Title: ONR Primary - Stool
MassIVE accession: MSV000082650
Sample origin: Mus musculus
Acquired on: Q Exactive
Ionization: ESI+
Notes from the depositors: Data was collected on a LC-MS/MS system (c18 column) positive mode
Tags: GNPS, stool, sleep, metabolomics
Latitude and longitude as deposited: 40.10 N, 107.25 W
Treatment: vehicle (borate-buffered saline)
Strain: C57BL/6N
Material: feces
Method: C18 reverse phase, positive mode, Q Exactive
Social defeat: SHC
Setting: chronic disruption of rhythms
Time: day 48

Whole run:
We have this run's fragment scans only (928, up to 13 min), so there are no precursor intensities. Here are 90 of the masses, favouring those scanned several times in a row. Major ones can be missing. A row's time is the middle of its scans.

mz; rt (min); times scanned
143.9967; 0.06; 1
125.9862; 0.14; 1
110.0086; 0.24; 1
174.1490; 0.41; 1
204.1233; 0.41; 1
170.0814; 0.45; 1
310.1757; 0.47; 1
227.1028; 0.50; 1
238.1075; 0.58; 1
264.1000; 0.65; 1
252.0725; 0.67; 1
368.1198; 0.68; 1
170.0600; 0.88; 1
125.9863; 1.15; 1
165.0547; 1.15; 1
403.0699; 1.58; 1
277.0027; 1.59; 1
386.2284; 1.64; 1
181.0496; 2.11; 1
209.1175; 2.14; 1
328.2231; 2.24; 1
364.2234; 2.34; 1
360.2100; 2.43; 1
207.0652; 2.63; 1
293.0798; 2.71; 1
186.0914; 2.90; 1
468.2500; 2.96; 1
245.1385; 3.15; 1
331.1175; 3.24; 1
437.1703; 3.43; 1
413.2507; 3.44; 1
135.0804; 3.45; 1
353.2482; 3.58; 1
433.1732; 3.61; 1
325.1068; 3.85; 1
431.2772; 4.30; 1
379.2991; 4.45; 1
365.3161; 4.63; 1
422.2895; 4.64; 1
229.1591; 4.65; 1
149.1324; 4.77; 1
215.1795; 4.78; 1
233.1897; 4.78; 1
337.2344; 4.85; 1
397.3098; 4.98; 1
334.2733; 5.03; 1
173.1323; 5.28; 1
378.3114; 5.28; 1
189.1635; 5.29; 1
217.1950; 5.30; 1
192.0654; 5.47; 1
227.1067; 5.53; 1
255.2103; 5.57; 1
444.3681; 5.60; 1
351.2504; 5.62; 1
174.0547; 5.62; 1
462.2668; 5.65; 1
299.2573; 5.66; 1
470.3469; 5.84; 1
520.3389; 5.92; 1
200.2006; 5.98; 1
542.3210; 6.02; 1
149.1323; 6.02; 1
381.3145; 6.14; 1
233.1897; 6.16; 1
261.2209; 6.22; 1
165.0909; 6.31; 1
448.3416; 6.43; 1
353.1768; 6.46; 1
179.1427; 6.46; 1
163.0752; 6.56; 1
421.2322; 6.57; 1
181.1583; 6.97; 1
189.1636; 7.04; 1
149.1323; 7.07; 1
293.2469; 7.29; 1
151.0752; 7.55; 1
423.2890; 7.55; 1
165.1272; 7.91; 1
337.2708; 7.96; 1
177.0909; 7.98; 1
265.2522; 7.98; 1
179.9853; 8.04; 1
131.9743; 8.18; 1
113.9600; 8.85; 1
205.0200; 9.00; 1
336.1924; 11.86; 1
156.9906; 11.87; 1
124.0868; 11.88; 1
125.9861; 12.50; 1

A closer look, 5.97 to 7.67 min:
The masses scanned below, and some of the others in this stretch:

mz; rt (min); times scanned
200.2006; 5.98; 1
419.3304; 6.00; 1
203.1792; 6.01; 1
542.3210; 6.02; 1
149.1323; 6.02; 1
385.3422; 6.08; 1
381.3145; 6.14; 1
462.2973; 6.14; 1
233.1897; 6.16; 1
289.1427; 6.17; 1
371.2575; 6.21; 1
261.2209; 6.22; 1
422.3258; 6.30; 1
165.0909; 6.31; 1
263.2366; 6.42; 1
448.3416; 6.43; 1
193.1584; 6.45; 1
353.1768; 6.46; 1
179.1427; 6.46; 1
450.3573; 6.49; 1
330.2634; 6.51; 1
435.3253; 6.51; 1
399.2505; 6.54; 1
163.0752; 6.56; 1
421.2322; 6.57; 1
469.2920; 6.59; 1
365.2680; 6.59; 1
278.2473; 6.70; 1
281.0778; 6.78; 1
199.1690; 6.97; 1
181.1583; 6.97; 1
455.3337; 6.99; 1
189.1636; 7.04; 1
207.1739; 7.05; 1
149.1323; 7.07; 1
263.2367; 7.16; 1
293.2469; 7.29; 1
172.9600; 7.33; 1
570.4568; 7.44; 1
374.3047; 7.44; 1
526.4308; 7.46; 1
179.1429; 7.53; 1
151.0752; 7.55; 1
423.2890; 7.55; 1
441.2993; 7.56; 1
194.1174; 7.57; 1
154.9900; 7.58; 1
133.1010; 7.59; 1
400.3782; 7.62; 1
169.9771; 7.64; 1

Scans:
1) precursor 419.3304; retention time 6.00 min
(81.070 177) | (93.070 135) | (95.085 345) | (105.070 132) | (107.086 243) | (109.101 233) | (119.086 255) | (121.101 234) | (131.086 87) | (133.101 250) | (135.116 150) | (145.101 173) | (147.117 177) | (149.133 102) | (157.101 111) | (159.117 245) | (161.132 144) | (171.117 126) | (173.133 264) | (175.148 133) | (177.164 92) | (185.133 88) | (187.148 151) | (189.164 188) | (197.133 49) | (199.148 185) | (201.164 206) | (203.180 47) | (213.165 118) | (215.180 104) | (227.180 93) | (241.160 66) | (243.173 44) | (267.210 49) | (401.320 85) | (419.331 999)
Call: Ion formula probably C30H43O+.

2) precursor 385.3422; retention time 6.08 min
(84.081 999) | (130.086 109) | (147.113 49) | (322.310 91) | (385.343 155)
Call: Ion C22H45N2O3+, likely [M+H]+ of C22H44N2O3; structure open. Likely class: Carboxylic acids and derivatives.
Chance of each structure for C22H44N2O3 [M+H]+: 0.18 2-amino-6-(hexadecanoylamino)hexanoic acid, CCCCCCCCCCCCCCCC(=O)NCCCCC(N)C(=O)O | 0.12 Lys-C16:0, CCCCCCCCCCCCCCCC(=O)NC(CCCCN)C(=O)O | 0.70 something else

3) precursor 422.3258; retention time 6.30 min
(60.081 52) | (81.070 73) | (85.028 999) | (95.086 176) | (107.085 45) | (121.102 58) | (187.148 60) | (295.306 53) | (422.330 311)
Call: Ion formula C25H44NO4+; adduct and structure open. Likely class: Fatty Acyls.

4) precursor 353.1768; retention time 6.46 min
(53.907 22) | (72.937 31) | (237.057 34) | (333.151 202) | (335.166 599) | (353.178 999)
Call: Ion formula probably C20H22FN4O+.

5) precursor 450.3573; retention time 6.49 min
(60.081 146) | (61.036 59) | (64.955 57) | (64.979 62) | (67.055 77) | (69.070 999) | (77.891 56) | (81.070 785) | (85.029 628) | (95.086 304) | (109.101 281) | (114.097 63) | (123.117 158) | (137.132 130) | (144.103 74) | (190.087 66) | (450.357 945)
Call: Ion formula C27H48NO4+; adduct and structure open.

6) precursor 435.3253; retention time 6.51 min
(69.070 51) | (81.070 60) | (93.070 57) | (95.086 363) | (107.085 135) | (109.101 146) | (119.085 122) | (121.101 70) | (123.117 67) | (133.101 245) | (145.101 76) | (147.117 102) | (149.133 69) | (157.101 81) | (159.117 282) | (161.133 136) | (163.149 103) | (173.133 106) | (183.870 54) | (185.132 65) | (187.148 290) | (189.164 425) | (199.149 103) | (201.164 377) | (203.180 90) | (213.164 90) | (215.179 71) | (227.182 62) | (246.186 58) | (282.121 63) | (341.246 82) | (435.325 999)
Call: Ion formula C30H43O2+; adduct and structure open.

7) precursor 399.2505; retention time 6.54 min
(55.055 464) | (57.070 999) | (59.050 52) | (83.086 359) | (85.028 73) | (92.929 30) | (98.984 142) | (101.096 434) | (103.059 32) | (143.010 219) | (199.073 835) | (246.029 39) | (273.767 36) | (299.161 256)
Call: Ion formula C18H40O7P+; adduct and structure open. Likely class: Organic phosphoric acids and derivatives.

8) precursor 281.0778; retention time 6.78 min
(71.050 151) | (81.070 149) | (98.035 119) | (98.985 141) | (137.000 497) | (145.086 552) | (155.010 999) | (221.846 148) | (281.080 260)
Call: Small ions: 145.086 C7H13O3+, 81.070 C6H9+, 71.050 C4H7O+. Formula candidates: C10H18O7P+ 0.46; C15H14NaO4+ 0.12. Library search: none.

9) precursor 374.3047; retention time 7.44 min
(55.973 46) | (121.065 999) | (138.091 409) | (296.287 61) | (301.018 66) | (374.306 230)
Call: Tentatively the lipid FA 16:1 amide of tyramine (C24H39NO2, [M+H]+).

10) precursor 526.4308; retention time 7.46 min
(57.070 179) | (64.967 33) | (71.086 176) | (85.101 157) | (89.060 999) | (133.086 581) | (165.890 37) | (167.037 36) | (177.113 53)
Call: [M+NH4]+ of C27H56O8; a weak lead is CCCCCCCCCCCCCOCCOCCOCCOCCOCCOCCOCCO or something close to it. Likely class: Organooxygen compounds.

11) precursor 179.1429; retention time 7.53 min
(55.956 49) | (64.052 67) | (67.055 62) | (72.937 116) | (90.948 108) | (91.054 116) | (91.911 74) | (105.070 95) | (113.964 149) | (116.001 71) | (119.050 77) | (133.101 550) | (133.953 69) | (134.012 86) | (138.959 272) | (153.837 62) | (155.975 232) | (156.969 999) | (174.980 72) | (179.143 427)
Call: Reads as inorganic or metal-containing ion.

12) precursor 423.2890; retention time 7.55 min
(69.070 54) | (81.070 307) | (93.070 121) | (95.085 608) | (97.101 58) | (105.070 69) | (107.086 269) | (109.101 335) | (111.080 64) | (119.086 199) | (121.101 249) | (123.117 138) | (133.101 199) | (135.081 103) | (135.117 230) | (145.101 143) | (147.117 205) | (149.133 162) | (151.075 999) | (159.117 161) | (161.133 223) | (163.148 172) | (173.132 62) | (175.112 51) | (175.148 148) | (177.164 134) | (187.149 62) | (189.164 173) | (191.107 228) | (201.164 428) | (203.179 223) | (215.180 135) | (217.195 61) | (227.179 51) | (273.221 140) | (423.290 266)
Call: Ion formula C28H39O3+; adduct and structure open.

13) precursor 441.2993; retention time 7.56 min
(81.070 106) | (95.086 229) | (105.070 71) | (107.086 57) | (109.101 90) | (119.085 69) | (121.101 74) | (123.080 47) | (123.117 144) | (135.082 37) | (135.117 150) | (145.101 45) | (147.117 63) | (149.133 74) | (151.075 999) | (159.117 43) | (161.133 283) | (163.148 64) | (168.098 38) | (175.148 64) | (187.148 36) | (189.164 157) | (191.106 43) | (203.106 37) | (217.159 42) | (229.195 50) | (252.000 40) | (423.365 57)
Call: [M+H]+ of C28H40O4; a weak lead is 13'-carboxy-gamma-tocotrienol, CC(=CCCC(C)=CCCC1(C)CCc2cc(O)c(C)c(C)c2O1)CCC=C(C)C(=O)O or something close to it. Likely class: Prenol lipids.
Chance of each structure for C28H40O4 [M+H]+: 0.23 13'-carboxy-gamma-tocotrienol, CC(=CCCC(C)=CCCC1(C)CCc2cc(O)c(C)c(C)c2O1)CCC=C(C)C(=O)O | 0.05 CC(=CCCC(C)=CCCC1(C)CCc2c(C)c(O)cc(C)c2O1)CCC=C(C)C(=O)O | 0.72 something else

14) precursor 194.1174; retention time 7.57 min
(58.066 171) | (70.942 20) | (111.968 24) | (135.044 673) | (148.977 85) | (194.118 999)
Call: Mass differences fit C3H9N to 135.044. [M]+ of C11H16NO2; best candidate, uncertain: (4-carboxyphenyl)methyl-trimethylazanium, C[N+](C)(C)Cc1ccc(C(=O)O)cc1.
Chance of each structure for C11H16NO2 [M]+: 0.58 (4-carboxyphenyl)methyl-trimethylazanium, C[N+](C)(C)Cc1ccc(C(=O)O)cc1 | 0.06 (3-carboxyphenyl)methyl-trimethylazanium, C[N+](C)(C)Cc1cccc(C(=O)O)c1 | 0.36 something else

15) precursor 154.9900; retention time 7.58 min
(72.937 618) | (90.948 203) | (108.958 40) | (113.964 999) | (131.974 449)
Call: Reads as inorganic or metal-containing ion.

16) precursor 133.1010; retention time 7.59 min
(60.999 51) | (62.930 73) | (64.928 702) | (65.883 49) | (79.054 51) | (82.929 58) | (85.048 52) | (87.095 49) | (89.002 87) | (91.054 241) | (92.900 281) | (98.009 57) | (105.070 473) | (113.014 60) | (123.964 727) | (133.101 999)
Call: Mass differences fit C2H4 to 105.070, C3H6 to 91.054. Ion formula C10H13+; adduct and structure open.

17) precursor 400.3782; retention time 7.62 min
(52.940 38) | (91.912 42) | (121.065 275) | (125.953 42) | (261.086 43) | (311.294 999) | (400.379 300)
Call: Ion formula C24H50NO3+; adduct and structure open.

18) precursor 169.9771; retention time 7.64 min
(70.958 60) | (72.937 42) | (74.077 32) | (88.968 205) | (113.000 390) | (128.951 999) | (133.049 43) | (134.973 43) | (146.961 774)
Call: Reads as inorganic or metal-containing ion.

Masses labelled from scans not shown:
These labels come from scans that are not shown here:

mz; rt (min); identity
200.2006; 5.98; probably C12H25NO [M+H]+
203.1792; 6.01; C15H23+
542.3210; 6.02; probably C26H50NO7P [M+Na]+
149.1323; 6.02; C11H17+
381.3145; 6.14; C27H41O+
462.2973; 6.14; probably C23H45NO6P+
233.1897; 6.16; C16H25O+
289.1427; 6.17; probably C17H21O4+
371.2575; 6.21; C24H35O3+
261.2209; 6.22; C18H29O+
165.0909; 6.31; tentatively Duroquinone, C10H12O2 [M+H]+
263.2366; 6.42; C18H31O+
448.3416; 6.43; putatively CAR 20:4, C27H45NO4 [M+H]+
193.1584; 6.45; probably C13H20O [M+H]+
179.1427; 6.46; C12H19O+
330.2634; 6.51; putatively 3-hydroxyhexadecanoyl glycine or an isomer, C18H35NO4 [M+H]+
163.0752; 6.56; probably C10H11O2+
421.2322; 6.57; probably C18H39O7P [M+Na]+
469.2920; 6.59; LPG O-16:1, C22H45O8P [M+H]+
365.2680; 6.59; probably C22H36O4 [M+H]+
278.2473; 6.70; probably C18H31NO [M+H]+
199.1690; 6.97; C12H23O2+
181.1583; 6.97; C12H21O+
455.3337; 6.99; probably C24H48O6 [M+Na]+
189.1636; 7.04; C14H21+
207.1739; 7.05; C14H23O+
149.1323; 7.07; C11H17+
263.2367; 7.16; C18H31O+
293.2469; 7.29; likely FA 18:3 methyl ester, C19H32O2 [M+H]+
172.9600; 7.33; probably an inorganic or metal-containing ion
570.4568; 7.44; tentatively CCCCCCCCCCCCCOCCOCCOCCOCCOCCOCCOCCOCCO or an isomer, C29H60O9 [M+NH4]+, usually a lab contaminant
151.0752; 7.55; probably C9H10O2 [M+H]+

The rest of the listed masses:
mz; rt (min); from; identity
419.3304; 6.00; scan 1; tentatively C30H43O+
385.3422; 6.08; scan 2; probably C22H44N2O3 [M+H]+
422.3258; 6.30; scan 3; C25H44NO4+
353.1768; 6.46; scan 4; tentatively C20H22FN4O+
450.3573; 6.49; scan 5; C27H48NO4+
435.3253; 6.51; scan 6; C30H43O2+
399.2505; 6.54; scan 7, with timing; probably [M+H]+ of the molecule that gives 421.2322 (C18H39O7P)
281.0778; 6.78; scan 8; unknown
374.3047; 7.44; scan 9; tentatively FA 16:1 amide of tyramine, C24H39NO2 [M+H]+
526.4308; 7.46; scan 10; tentatively CCCCCCCCCCCCCOCCOCCOCCOCCOCCOCCOCCO or an isomer, C27H56O8 [M+NH4]+, usually a lab contaminant
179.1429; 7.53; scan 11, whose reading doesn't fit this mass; unknown
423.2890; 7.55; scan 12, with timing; probably [M+H-H2O]+ of the molecule that gives 441.2993 (tentatively 13'-carboxy-gamma-tocotrienol or an isomer)
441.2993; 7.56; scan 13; tentatively 13'-carboxy-gamma-tocotrienol or an isomer, C28H40O4 [M+H]+
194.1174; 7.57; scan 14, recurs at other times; tentatively (4-carboxyphenyl)methyl-trimethylazanium, C11H16NO2 [M]+, usually a lab contaminant (perhaps background, or a peak's tail)
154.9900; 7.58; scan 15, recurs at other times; probably an inorganic or metal-containing ion (perhaps background, or a peak's tail)
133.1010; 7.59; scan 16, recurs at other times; probably C10H13+ (perhaps background, or a peak's tail)
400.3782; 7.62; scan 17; C24H50NO3+
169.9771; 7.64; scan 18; probably an inorganic or metal-containing ion

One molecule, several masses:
- At 6.57 min, 2 masses probably come from one molecule, C18H39O7P: 421.2322 [M+Na]+ and 399.2505 [M+H]+.
- At 7.56 min, 2 masses probably come from one molecule, tentatively 13'-carboxy-gamma-tocotrienol or an isomer (C28H40O4): 441.2993 [M+H]+ and 423.2890 [M+H-H2O]+.